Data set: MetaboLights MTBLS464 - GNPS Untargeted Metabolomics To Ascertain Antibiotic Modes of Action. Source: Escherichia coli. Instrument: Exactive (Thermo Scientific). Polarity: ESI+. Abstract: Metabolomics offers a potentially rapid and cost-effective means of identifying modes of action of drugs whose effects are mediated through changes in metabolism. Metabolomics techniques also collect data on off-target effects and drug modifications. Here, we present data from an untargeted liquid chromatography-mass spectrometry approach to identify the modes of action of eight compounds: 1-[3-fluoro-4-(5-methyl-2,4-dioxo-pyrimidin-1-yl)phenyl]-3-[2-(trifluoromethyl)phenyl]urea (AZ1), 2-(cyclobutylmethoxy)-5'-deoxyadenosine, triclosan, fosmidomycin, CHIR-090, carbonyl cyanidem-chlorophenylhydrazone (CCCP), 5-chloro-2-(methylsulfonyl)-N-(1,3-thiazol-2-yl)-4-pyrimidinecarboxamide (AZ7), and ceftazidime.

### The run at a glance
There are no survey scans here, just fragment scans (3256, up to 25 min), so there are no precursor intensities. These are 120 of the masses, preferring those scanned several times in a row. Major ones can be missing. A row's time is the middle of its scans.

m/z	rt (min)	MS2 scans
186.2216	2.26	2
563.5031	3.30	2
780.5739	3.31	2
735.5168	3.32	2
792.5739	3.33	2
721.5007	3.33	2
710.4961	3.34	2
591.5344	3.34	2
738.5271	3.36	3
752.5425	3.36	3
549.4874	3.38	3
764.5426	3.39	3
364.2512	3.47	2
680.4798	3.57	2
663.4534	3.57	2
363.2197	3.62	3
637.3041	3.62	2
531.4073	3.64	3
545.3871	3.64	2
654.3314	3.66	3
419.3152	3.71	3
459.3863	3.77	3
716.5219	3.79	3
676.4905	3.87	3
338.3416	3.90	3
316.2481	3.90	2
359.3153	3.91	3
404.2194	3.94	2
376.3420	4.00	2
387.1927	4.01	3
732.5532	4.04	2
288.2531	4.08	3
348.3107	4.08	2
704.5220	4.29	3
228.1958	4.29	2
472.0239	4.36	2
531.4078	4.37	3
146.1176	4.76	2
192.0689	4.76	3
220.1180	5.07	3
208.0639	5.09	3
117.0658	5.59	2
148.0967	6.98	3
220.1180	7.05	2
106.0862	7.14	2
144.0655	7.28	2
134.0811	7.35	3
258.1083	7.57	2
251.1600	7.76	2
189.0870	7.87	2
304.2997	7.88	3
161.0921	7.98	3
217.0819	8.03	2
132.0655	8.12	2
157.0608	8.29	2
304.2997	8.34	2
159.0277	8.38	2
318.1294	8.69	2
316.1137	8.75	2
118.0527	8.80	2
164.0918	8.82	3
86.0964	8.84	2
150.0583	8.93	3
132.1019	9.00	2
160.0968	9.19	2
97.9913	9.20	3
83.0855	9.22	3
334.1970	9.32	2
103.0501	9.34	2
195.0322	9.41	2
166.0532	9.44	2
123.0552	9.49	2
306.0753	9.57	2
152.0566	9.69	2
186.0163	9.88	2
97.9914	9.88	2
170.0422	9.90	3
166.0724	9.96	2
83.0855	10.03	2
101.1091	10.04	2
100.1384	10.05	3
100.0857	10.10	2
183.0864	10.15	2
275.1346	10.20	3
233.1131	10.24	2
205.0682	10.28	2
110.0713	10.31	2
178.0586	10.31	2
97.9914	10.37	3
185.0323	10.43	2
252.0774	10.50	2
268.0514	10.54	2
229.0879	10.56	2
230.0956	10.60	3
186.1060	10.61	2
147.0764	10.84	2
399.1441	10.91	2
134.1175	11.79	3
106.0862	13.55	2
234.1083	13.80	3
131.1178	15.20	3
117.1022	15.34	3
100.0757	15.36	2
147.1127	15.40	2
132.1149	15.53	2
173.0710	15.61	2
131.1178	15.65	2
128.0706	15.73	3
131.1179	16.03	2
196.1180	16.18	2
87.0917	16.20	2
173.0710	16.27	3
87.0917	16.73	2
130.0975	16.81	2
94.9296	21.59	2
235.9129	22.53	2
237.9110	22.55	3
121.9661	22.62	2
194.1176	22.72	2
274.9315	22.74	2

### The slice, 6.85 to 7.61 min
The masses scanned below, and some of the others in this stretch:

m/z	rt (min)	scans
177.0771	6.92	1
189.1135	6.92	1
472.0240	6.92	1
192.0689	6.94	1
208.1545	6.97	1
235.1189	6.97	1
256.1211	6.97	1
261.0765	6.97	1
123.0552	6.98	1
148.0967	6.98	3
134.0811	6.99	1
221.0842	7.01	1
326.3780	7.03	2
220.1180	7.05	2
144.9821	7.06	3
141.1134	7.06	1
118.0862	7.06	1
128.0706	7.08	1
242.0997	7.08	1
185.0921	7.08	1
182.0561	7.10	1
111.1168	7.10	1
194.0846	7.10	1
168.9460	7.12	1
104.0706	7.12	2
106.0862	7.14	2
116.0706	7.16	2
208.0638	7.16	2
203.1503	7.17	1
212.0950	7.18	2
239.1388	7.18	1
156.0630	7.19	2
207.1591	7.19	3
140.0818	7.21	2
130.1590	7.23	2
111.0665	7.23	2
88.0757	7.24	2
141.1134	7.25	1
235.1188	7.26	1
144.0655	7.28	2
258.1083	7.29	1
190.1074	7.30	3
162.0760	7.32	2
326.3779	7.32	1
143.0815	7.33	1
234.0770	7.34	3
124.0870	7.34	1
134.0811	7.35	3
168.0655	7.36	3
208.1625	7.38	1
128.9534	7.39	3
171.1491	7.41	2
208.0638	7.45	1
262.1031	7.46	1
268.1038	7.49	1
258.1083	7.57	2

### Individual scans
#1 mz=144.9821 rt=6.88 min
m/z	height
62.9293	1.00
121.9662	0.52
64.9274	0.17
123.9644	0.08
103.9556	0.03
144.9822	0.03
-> Reads as inorganic or metal-containing ion.

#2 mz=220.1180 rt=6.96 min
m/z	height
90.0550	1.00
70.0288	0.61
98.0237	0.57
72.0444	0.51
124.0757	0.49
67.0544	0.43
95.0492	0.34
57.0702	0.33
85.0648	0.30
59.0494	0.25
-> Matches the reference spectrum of pantothenic acid. Formula C9H17NO5, ion [M+H]+, structure CC(C)(CO)C(O)C(=O)NCCC(=O)O. Regioisomers cannot be ruled out by MS2.
Peak assignments: 57.0702: C4H9+ (C5H9NO5 lost) | 59.0494: C3H7O+ (C6H11NO4 lost) | 67.0544: C5H7+ (C4H11NO5 lost) | 70.0288: C3H4NO+ (C6H14O4 lost) | 72.0444: C3H6NO+ (C6H12O4 lost) | 85.0648: C5H9O+ (C4H9NO4 lost) | 90.0550: C3H8NO2+ (C6H10O3 lost) | 95.0492: C6H7O+ | 98.0237: C4H4NO2+ | 124.0757: C7H10NO+

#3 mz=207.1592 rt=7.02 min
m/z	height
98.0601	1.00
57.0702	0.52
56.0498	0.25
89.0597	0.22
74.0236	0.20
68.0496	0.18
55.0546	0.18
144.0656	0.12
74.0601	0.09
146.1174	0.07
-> Ion formula probably C10H23O4+. Some main peaks are unassigned, so the spectrum may be mixed.

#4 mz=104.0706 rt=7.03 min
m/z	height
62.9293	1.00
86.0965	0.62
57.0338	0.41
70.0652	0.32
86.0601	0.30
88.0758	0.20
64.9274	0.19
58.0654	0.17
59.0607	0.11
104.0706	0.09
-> C4H10NO2+; most likely C4H9NO2 as [M+H]+. No structure assigned. Some main peaks are unassigned, so the spectrum may be mixed.

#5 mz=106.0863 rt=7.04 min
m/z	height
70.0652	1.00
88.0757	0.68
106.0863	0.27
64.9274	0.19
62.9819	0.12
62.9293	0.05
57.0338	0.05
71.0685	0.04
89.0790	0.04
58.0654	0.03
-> [M+H]+, C4H11NO2, OCCNCCO, Diethanolamine [level 2].
Peak assignments: 70.0652: C4H8N+ (2 H2O lost) | 88.0757: C4H10NO+ (H2O lost) | 106.0863: C4H12NO2+ (precursor)

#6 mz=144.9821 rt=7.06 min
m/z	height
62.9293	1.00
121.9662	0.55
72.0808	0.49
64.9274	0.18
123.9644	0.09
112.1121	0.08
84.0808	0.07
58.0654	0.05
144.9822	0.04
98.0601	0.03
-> Reads as inorganic or metal-containing ion. A better scan would help confirm this.

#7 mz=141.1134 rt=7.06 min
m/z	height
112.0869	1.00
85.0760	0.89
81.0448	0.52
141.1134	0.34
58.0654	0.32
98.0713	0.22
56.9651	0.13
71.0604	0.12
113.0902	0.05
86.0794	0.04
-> [M+H]+ of C6H12N4, probably Methenamine, C1N2CN3CN1CN(C2)C3.
Peak assignments: 58.0654: C3H8N+ (C3H5N3 lost) | 71.0604: C3H7N2+ (C3H6N2 lost) | 81.0448: C4H5N2+ (C2H8N2 lost) | 85.0760: C4H9N2+ (C2H4N2 lost) | 98.0713: C4H8N3+ (C2H5N lost) | 112.0869: C5H10N3+ (CH3N lost) | 141.1134: C6H13N4+ (precursor)
Structure candidates for C6H12N4 [M+H]+, most likely first: Methenamine, C1N2CN3CN1CN(C2)C3 (0.87) | none of these (0.13)

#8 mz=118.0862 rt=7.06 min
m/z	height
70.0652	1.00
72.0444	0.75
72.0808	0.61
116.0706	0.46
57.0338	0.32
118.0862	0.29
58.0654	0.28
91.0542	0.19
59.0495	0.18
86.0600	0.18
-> Ion formula C5H12NO2+; adduct and structure open.
Peak assignments: 57.0338: C3H5O+ (C2H7NO lost) | 58.0654: C3H8N+ (C2H4O2 lost) | 59.0495: C3H7O+ (C2H5NO lost) | 70.0652: C4H8N+ (CH4O2 lost) | 72.0444: C3H6NO+ (C2H6O lost) | 72.0808: C4H10N+ (CH2O2 lost) | 86.0600: C4H8NO+ (CH4O lost) | 118.0862: C5H12NO2+ (precursor)

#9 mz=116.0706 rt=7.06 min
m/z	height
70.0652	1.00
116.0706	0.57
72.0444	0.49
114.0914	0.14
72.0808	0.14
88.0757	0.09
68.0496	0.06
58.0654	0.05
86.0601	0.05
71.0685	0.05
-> Ion formula C5H10NO2+; adduct and structure open.
Peak assignments: 58.0654: C3H8N+ (C2H2O2 lost) | 68.0496: C4H6N+ (CH4O2 lost) | 70.0652: C4H8N+ (CH2O2 lost) | 72.0444: C3H6NO+ (C2H4O lost) | 72.0808: C4H10N+ (CO2 lost) | 86.0601: C4H8NO+ (CH2O lost) | 88.0757: C4H10NO+ (CO lost) | 116.0706: C5H10NO2+ (precursor)

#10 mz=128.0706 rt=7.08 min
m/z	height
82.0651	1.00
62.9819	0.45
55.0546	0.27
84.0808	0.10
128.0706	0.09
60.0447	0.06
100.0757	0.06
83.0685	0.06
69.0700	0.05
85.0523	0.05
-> C6H10NO2+; most likely C6H9NO2 as [M+H]+. No structure assigned.
Peak assignments: 55.0546: C4H7+ (C2H3NO2 lost) | 60.0447: C2H6NO+ (C4H4O lost) | 69.0700: C5H9+ (CHNO2 lost) | 82.0651: C5H8N+ (CH2O2 lost) | 84.0808: C5H10N+ (CO2 lost) | 100.0757: C5H10NO+ (CO lost) | 128.0706: C6H10NO2+ (precursor)
Structure candidates for C6H9NO2 [M+H]+, most likely first: 4-methyl-2,3-dihydro-1H-pyrrole-2-carboxylic acid, CC1=CNC(C(=O)O)C1 (0.09) | 2,3,4,5-tetrahydropyridine-2-carboxylic acid, O=C(O)C1CCCC=N1 (0.05) | none of these (0.86)

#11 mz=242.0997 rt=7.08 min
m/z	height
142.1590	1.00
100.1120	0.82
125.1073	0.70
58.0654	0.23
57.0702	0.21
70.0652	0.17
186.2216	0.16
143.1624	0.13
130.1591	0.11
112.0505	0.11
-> Appears at about the same time as scan 2, and together they fit one molecule, C9H17NO5, as [M+H]+ there and [M+Na]+ here. The ion is then C9H17NNaO5+.

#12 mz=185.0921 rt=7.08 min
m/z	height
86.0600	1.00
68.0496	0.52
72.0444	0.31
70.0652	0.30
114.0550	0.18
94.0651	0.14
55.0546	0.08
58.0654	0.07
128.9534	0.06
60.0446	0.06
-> C8H13N2O3+; most likely C8H12N2O3 as [M+H]+. No structure assigned.
Peak assignments: 55.0546: C4H7+ (C4H6N2O3 lost) | 58.0654: C3H8N+ (C5H5NO3 lost) | 60.0446: C2H6NO+ (C6H7NO2 lost) | 68.0496: C4H6N+ (C4H7NO3 lost) | 70.0652: C4H8N+ (C4H5NO3 lost) | 72.0444: C3H6NO+ (C5H7NO2 lost) | 86.0600: C4H8NO+ (C4H5NO2 lost) | 94.0651: C6H8N+ (C2H5NO3 lost) | 114.0550: C5H8NO2+ (C3H5NO lost)
Structure candidates for C8H12N2O3 [M+H]+, most likely first: S,R,R-cyclo(Ala, OHPro), CC1N=C(O)C2CC(O)CN2C1=O (0.40) | none of these (0.60)

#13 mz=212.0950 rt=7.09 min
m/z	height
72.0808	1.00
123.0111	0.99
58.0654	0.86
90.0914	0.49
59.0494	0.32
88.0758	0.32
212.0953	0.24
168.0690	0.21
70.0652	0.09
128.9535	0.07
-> Ion formula C7H18NO4S+; adduct and structure open.
Peak assignments: 58.0654: C3H8N+ (C4H10O4S lost) | 59.0494: C3H7O+ (C4H11NO3S lost) | 70.0652: C4H8N+ | 72.0808: C4H10N+ (C3H8O4S lost) | 88.0758: C4H10NO+ (C3H8O3S lost) | 90.0914: C4H12NO+ (C3H6O3S lost) | 123.0111: C3H7O3S+ (C4H11NO lost) | 168.0690: C5H14NO3S+ (C2H4O lost) | 212.0953: C7H18NO4S+ (precursor)

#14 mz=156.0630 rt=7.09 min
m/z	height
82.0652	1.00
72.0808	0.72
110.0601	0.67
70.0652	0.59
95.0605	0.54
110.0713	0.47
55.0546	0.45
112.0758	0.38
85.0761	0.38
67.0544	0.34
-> Ion formula probably C5H11NNaO3+. This ion alone may not settle the call.
Peak assignments: 55.0546: C4H7+ (CH4NNaO3 lost) | 67.0544: C5H7+ | 70.0652: C4H8N+ (CH3NaO3 lost) | 72.0808: C4H10N+ (CHNaO3 lost) | 82.0652: C5H8N+

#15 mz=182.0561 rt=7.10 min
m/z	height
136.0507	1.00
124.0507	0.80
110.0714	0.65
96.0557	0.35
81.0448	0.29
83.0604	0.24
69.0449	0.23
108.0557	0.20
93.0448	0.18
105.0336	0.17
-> C7H8N3O3+; most likely C7H7N3O3 as [M+H]+. No structure assigned. Class: Carboxylic acids and derivatives.
Peak assignments: 69.0449: C3H5N2+ (C4H3NO3 lost) | 81.0448: C4H5N2+ (C3H3NO3 lost) | 83.0604: C4H7N2+ (C3HNO3 lost) | 93.0448: C5H5N2+ (C2H3NO3 lost) | 96.0557: C4H6N3+ (C3H2O3 lost) | 108.0557: C5H6N3+ (C2H2O3 lost) | 110.0714: C5H8N3+ (C2O3 lost) | 124.0507: C5H6N3O+ (C2H2O2 lost) | 136.0507: C6H6N3O+ (CH2O2 lost)
Structure candidates for C7H7N3O3 [M+H]+, most likely first: O=C(O)C1Cc2cncn2C(=O)N1 (0.31) | 4-(1H-imidazol-5-ylmethyl)-1,3-oxazolidine-2,5-dione, O=C1NC(Cc2cnc[nH]2)C(=O)O1 (0.03) | O=C1NC(C(=O)O)Cc2[nH]cnc21 (in silico) (0.03) | none of these (0.63)

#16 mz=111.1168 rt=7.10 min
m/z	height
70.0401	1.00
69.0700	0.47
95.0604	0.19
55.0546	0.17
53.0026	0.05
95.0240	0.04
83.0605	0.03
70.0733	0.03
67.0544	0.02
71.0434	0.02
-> Ion formula C8H15+; adduct and structure open. Some main peaks are unassigned, so the spectrum may be mixed.

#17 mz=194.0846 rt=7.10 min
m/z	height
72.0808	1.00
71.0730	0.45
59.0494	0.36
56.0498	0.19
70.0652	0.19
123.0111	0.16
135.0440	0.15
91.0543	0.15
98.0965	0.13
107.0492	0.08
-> Ion formula probably C7H16NO3S+.
Peak assignments: 56.0498: C3H6N+ (C4H10O3S lost) | 59.0494: C3H7O+ (C4H9NO2S lost) | 70.0652: C4H8N+ (C3H8O3S lost) | 72.0808: C4H10N+ (C3H6O3S lost) | 91.0543: C7H7+ | 98.0965: C6H12N+ (CH4O3S lost) | 107.0492: C7H7O+ | 123.0111: C3H7O3S+ (C4H9N lost)

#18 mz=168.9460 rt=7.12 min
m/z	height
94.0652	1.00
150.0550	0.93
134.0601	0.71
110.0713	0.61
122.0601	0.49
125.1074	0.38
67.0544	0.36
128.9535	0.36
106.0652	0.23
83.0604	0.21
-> No confident formula. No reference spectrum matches.

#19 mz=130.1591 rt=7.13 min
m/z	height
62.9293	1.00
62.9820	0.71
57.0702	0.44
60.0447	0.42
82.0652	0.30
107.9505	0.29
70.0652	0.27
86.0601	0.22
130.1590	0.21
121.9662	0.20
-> Ion formula probably C8H20N+. Some main peaks are unassigned, so the spectrum may be mixed.

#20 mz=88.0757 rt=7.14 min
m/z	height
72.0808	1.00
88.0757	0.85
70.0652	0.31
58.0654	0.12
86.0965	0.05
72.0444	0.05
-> Ion formula C4H10NO+; adduct and structure open. Possibly formed in the source.

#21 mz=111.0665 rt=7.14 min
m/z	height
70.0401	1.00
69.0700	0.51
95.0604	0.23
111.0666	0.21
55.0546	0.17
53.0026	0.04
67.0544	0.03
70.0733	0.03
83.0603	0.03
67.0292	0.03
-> Ion formula C4H7N4+; adduct and structure open.

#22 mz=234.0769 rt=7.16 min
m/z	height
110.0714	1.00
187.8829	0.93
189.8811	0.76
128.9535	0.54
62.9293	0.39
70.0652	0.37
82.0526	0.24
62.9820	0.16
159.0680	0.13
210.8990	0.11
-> Ion formula C7H17NNaO4S+; adduct and structure open. This ion alone may not settle the call. Some main peaks are unassigned, so the spectrum may be mixed.

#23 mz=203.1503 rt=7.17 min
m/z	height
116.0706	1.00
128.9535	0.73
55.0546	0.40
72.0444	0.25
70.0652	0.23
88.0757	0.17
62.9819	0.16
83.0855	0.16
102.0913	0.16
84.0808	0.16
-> Ion formula probably C8H19N4O2+.
Peak assignments: 55.0546: C4H7+ (C4H12N4O2 lost) | 70.0652: C4H8N+ (C4H11N3O2 lost) | 72.0444: C3H6NO+ (C5H13N3O lost) | 83.0855: C6H11+ (C2H8N4O2 lost) | 84.0808: C5H10N+ (C3H9N3O2 lost) | 88.0757: C4H10NO+ (C4H9N3O lost) | 102.0913: C5H12NO+ (C3H7N3O lost) | 116.0706: C5H10NO2+ (C3H9N3 lost)

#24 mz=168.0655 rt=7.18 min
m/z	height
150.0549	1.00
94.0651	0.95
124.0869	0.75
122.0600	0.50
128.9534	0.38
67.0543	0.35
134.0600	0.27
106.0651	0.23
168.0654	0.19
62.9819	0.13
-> Tentatively Pyridoxal, Cc1ncc(CO)c(C=O)c1O or a related isomer (C8H9NO3, [M+H]+).
Peak assignments: 67.0543: C5H7+ (C3H3NO3 lost) | 94.0651: C6H8N+ (C2H2O3 lost) | 106.0651: C7H8N+ (CH2O3 lost) | 122.0600: C7H8NO+ (CH2O2 lost) | 150.0549: C8H8NO2+ (H2O lost) | 168.0654: C8H10NO3+ (precursor)
Structure candidates for C8H9NO3 [M+H]+, most likely first: Pyridoxal, Cc1ncc(CO)c(C=O)c1O (0.26) | none of these (0.74)

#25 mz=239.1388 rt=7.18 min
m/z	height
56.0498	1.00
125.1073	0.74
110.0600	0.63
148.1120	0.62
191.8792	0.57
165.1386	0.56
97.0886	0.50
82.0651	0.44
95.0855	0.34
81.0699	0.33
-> Ion formula probably C12H19N2O3+. A better scan would help confirm this.
Peak assignments: 56.0498: C3H6N+ (C9H13NO3 lost) | 81.0699: C6H9+ (C6H10N2O3 lost) | 82.0651: C5H8N+ (C7H11NO3 lost) | 95.0855: C7H11+ (C5H8N2O3 lost) | 110.0600: C6H8NO+ (C6H11NO2 lost) | 125.1073: C7H13N2+ (C5H6O3 lost) | 148.1120: C10H14N+ (C2H5NO3 lost) | 165.1386: C10H17N2+ (C2H2O3 lost)

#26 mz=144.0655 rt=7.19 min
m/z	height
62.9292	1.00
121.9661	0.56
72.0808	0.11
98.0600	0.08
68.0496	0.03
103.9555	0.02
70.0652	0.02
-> Ion formula C6H10NO3+; adduct and structure open. This ion alone may not settle the call. Some main peaks are unassigned, so the spectrum may be mixed.

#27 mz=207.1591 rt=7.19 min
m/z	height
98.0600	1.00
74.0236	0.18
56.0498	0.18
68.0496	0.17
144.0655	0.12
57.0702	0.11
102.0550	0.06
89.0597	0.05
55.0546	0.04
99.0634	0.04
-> Ion formula probably C10H23O4+. Some main peaks are unassigned, so the spectrum may be mixed.

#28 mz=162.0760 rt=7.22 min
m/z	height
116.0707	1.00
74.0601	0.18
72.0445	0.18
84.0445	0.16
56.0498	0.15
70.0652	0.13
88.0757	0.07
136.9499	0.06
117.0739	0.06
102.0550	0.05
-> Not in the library, but it fragments like Bicine (O=C(O)CN(CCO)CCO) offset by -2.0157 = -H2. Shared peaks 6, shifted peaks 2. So [M+H]+ of C6H11NO4. Most simply two fewer hydrogens (one more ring or double bond), position undetermined. The scaffold is a hypothesis.
Peak assignments: 56.0498: C3H6N+ (C3H6O4 lost) | 70.0652: C4H8N+ (C2H4O4 lost) | 72.0445: C3H6NO+ (C3H6O3 lost) | 74.0601: C3H8NO+ (C3H4O3 lost) | 88.0757: C4H10NO+ (C2H2O3 lost) | 102.0550: C4H8NO2+ (C2H4O2 lost) | 116.0707: C5H10NO2+ (CH2O2 lost)

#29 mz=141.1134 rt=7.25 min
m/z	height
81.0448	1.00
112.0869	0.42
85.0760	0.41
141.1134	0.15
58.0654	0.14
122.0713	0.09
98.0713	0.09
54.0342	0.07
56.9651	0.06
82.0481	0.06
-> Ion formula C6H13N4+; adduct and structure open.
Peak assignments: 54.0342: C3H4N+ (C3H9N3 lost) | 58.0654: C3H8N+ (C3H5N3 lost) | 81.0448: C4H5N2+ (C2H8N2 lost) | 85.0760: C4H9N2+ (C2H4N2 lost) | 98.0713: C4H8N3+ (C2H5N lost) | 112.0869: C5H10N3+ (CH3N lost) | 141.1134: C6H13N4+ (precursor)
Structure candidates for C6H12N4 [M+H]+, most likely first: Methenamine, C1N2CN3CN1CN(C2)C3 (0.16) | 1,3,5,7-tetrazatricyclo[5.1.1.13,5]decane, C1N2CN1CN1CN(C1)C2 (0.08) | 1,3,5-triazatricyclo[3.3.1.03,7]nonan-7-amine, NC12CN3CN(CN1C3)C2 (0.03) | none of these (0.73)

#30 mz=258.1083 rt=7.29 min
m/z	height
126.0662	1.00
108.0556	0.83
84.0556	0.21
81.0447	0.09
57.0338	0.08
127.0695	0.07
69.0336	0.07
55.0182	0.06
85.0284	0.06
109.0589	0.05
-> C10H16N3O5+; most likely C10H15N3O5 as [M+H]+. No structure assigned.
Peak assignments: 55.0182: C3H3O+ | 57.0338: C3H5O+ | 69.0336: C4H5O+ (C6H11N3O4 lost) | 81.0447: C4H5N2+ (C6H11NO5 lost) | 84.0556: C3H6N3+ (C7H10O5 lost) | 85.0284: C4H5O2+ (C6H11N3O3 lost) | 108.0556: C5H6N3+ (C5H10O5 lost) | 126.0662: C5H8N3O+ (C5H8O4 lost)
Structure candidates for C10H15N3O5 [M+H]+, most likely first: CC(=O)c1ncn(C2OC(CO)C(O)C2O)c1N (in silico) (0.15) | CC(=O)c1c[nH]c(=N)n1C1OC(CO)C(O)C1O (in silico) (0.03) | none of these (0.82)

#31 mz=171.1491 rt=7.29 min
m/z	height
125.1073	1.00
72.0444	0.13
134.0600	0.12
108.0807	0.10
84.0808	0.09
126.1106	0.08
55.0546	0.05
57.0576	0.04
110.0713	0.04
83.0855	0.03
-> Ion formula probably C9H19N2O+. This spectrum alone may not be enough to confirm it.
Peak assignments: 55.0546: C4H7+ (C5H12N2O lost) | 72.0444: C3H6NO+ (C6H13N lost) | 84.0808: C5H10N+ (C4H9NO lost) | 108.0807: C7H10N+ | 125.1073: C7H13N2+ (C2H6O lost)

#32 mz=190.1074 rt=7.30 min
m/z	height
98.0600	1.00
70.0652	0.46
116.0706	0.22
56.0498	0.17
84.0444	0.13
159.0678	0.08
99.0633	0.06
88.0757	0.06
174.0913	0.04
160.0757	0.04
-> Ion formula C8H16NO4+; adduct and structure open. Class: Carboxylic acids and derivatives.
Peak assignments: 56.0498: C3H6N+ (C5H10O4 lost) | 70.0652: C4H8N+ (C4H8O4 lost) | 84.0444: C4H6NO+ (C4H10O3 lost) | 88.0757: C4H10NO+ (C4H6O3 lost) | 98.0600: C5H8NO+ (C3H8O3 lost) | 116.0706: C5H10NO2+ (C3H6O2 lost)

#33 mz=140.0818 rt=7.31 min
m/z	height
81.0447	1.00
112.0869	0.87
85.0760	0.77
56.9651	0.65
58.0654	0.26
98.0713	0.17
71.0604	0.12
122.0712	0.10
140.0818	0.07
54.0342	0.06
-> Ion formula C6H10N3O+; adduct and structure open.
Peak assignments: 54.0342: C3H4N+ (C3H6N2O lost) | 58.0654: C3H8N+ (C3H2N2O lost) | 71.0604: C3H7N2+ (C3H3NO lost) | 81.0447: C4H5N2+ (C2H5NO lost) | 85.0760: C4H9N2+ (C2HNO lost) | 98.0713: C4H8N3+ (C2H2O lost) | 112.0869: C5H10N3+ (CO lost) | 122.0712: C6H8N3+ (H2O lost) | 140.0818: C6H10N3O+ (precursor)

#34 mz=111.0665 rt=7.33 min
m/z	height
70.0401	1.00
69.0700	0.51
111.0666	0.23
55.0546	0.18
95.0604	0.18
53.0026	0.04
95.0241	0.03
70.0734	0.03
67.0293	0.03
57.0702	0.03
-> Ion formula C4H7N4+; adduct and structure open.

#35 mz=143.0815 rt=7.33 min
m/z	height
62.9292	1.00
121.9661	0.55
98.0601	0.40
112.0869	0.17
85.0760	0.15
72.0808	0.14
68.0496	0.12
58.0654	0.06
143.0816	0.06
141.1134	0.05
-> C6H11N2O2+; most likely C6H10N2O2 as [M+H]+. No structure assigned. Some main peaks are unassigned, so the spectrum may be mixed.

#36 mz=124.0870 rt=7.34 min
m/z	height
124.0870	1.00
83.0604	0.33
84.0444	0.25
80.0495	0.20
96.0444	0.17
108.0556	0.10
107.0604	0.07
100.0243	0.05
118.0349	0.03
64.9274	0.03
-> Ion formula C6H10N3+; adduct and structure open.
Peak assignments: 80.0495: C5H6N+ (CH4N2 lost) | 83.0604: C4H7N2+ (C2H3N lost) | 107.0604: C6H7N2+ (NH3 lost) | 108.0556: C5H6N3+ (CH4 lost) | 124.0870: C6H10N3+ (precursor)

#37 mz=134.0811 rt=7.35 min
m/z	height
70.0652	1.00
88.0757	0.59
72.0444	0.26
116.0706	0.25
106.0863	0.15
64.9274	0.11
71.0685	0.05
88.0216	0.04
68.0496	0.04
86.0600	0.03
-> [M+H]+ of C5H11NO3: N,N-Bis(2-hydroxyethyl)formamide, O=CN(CCO)CCO, or an isomer much like it.
Peak assignments: 70.0652: C4H8N+ (CH2O2 + H2O lost) | 72.0444: C3H6NO+ (C2H6O2 lost) | 88.0757: C4H10NO+ (CH2O2 lost) | 106.0863: C4H12NO2+ (CO lost) | 116.0706: C5H10NO2+ (H2O lost)
Structure candidates for C5H11NO3 [M+H]+, most likely first: N,N-Bis(2-hydroxyethyl)formamide, O=CN(CCO)CCO (0.29) | none of these (0.71)

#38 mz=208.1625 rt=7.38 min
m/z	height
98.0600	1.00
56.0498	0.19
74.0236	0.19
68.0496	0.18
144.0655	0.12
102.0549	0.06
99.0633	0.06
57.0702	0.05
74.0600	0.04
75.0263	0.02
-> No confident formula. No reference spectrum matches.

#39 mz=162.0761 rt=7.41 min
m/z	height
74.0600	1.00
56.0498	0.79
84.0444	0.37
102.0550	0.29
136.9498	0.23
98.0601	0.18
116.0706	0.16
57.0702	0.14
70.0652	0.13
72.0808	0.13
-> C6H12NO4+; most likely C6H11NO4 as [M+H]+. No structure assigned.
Peak assignments: 56.0498: C3H6N+ (C3H6O4 lost) | 57.0702: C4H9+ (C2H3NO4 lost) | 70.0652: C4H8N+ (C2H4O4 lost) | 72.0808: C4H10N+ (C2H2O4 lost) | 74.0600: C3H8NO+ (C3H4O3 lost) | 84.0444: C4H6NO+ (C2H6O3 lost) | 98.0601: C5H8NO+ (CH2O2 + H2O lost) | 102.0550: C4H8NO2+ (C2H4O2 lost) | 116.0706: C5H10NO2+ (CH2O2 lost)
Structure candidates for C6H11NO4 [M+H]+, most likely first: N-acetyl-threonine, CC(=O)NC(C(=O)O)C(C)O (0.25) | O-acetyl-threonine, CC(=O)OC(C)C(N)C(=O)O (0.06) | none of these (0.69)

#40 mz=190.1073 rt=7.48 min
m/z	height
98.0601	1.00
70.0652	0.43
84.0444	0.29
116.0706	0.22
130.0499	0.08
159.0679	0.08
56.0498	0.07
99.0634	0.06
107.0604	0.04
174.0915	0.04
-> Ion formula C8H16NO4+; adduct and structure open. Class: Carboxylic acids and derivatives.
Peak assignments: 56.0498: C3H6N+ (C5H10O4 lost) | 70.0652: C4H8N+ (C4H8O4 lost) | 84.0444: C4H6NO+ (C4H10O3 lost) | 98.0601: C5H8NO+ (C3H8O3 lost) | 116.0706: C5H10NO2+ (C3H6O2 lost) | 130.0499: C5H8NO3+ (C3H8O lost)

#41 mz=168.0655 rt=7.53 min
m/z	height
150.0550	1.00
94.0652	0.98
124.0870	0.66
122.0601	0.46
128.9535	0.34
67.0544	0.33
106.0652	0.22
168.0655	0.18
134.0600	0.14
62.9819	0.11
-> Tentatively Pyridoxal, Cc1ncc(CO)c(C=O)c1O or a related isomer (C8H9NO3, [M+H]+).
Peak assignments: 67.0544: C5H7+ (C3H3NO3 lost) | 94.0652: C6H8N+ (C2H2O3 lost) | 106.0652: C7H8N+ (CH2O3 lost) | 122.0601: C7H8NO+ (CH2O2 lost) | 150.0550: C8H8NO2+ (H2O lost) | 168.0655: C8H10NO3+ (precursor)
Structure candidates for C8H9NO3 [M+H]+, most likely first: Pyridoxal, Cc1ncc(CO)c(C=O)c1O (0.26) | none of these (0.74)

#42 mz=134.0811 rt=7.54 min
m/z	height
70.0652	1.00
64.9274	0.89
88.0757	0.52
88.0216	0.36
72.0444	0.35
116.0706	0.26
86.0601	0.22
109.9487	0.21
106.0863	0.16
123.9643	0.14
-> Ion formula C5H12NO3+; adduct and structure open. This ion alone may not settle the call.
Peak assignments: 70.0652: C4H8N+ (CH2O2 + H2O lost) | 72.0444: C3H6NO+ (C2H6O2 lost) | 86.0601: C4H8NO+ (CH4O2 lost) | 88.0757: C4H10NO+ (CH2O2 lost) | 106.0863: C4H12NO2+ (CO lost) | 116.0706: C5H10NO2+ (H2O lost)

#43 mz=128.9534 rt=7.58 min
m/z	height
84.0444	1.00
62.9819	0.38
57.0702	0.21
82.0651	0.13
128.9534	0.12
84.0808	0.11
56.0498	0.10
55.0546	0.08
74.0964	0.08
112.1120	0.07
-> No confident formula. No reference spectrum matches.

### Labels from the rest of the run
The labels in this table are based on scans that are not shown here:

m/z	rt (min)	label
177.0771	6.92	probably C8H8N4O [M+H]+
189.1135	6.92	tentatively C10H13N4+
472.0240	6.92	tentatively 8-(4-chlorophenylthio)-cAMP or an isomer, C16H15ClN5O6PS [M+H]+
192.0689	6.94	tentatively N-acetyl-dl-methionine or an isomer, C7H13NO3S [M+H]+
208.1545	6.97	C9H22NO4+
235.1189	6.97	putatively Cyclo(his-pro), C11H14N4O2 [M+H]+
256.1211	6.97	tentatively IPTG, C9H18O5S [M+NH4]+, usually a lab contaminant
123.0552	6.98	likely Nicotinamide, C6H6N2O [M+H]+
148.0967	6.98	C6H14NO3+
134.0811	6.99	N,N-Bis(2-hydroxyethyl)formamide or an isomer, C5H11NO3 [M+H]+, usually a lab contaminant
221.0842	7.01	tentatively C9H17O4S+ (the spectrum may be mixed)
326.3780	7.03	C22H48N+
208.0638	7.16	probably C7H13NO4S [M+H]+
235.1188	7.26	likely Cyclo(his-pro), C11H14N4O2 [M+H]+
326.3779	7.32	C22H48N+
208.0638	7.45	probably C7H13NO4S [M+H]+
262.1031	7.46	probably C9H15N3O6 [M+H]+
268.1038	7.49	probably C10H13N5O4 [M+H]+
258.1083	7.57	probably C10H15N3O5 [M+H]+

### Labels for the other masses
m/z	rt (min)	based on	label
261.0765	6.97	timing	probably [M+Na]+ of the molecule that gives 256.1211 (tentatively IPTG), usually a lab contaminant
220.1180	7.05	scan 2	putatively pantothenic acid, C9H17NO5 [M+H]+
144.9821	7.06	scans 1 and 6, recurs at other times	probably an inorganic or metal-containing ion (perhaps background, or a peak's tail)
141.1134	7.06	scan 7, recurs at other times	likely Methenamine, C6H12N4 [M+H]+, usually a lab contaminant (perhaps background, or a peak's tail)
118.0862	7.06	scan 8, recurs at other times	C5H12NO2+ (perhaps background, or a peak's tail)
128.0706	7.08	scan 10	probably C6H9NO2 [M+H]+
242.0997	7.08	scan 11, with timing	probably [M+Na]+ of the molecule that gives 220.1180 (putatively pantothenic acid)
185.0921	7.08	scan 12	probably C8H12N2O3 [M+H]+
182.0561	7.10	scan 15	probably C7H7N3O3 [M+H]+
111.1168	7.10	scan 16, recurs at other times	probably C8H15+ (the spectrum may be mixed) (perhaps background, or a peak's tail)
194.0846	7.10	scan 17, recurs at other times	tentatively C7H16NO3S+ (perhaps background, or a peak's tail)
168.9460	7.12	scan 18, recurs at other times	unknown (perhaps background, or a peak's tail)
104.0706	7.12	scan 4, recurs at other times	probably C4H9NO2 [M+H]+ (the spectrum may be mixed) (perhaps background, or a peak's tail)
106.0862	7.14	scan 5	putatively Diethanolamine, C4H11NO2 [M+H]+, usually a lab contaminant
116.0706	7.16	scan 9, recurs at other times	C5H10NO2+ (perhaps background, or a peak's tail)
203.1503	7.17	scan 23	tentatively C8H19N4O2+
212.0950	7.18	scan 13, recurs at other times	C7H18NO4S+ (perhaps background, or a peak's tail)
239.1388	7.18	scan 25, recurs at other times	tentatively C12H19N2O3+ (perhaps background, or a peak's tail)
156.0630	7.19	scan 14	tentatively C5H11NNaO3+
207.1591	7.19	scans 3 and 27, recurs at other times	tentatively C10H23O4+ (the spectrum may be mixed) (perhaps background, or a peak's tail)
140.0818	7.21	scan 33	C6H10N3O+
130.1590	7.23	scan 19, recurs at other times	tentatively C8H20N+ (the spectrum may be mixed) (perhaps background, or a peak's tail)
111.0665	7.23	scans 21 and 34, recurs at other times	C4H7N4+ (perhaps background, or a peak's tail)
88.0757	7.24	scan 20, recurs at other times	probably C4H10NO+ (perhaps background, or a peak's tail)
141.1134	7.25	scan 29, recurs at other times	C6H13N4+ (perhaps background, or a peak's tail)
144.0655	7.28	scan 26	probably C6H10NO3+ (the spectrum may be mixed)
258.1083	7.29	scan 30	probably C10H15N3O5 [M+H]+
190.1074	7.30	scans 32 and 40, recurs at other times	C8H16NO4+ (perhaps background, or a peak's tail)
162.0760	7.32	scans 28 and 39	probably C6H11NO4 [M+H]+
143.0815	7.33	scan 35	probably C6H10N2O2 [M+H]+ (the spectrum may be mixed)
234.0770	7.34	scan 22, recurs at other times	probably C7H17NNaO4S+ (the spectrum may be mixed) (perhaps background, or a peak's tail)
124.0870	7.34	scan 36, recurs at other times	C6H10N3+ (perhaps background, or a peak's tail)
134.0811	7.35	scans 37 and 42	N,N-Bis(2-hydroxyethyl)formamide or an isomer, C5H11NO3 [M+H]+, usually a lab contaminant
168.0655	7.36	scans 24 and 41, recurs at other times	tentatively Pyridoxal or an isomer, C8H9NO3 [M+H]+ (perhaps background, or a peak's tail)
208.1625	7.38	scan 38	unknown
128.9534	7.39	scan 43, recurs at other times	unknown (perhaps background, or a peak's tail)
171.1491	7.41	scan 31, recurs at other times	tentatively C9H19N2O+ (perhaps background, or a peak's tail)

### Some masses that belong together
- At 6.97 min, 2 masses probably come from one molecule, tentatively IPTG (C9H18O5S), usually a lab contaminant: 256.1211 [M+NH4]+ and 261.0765 [M+Na]+.
- At 7.05 min, 2 masses probably come from one molecule, putatively pantothenic acid (C9H17NO5): 220.1180 [M+H]+ and 242.0997 [M+Na]+.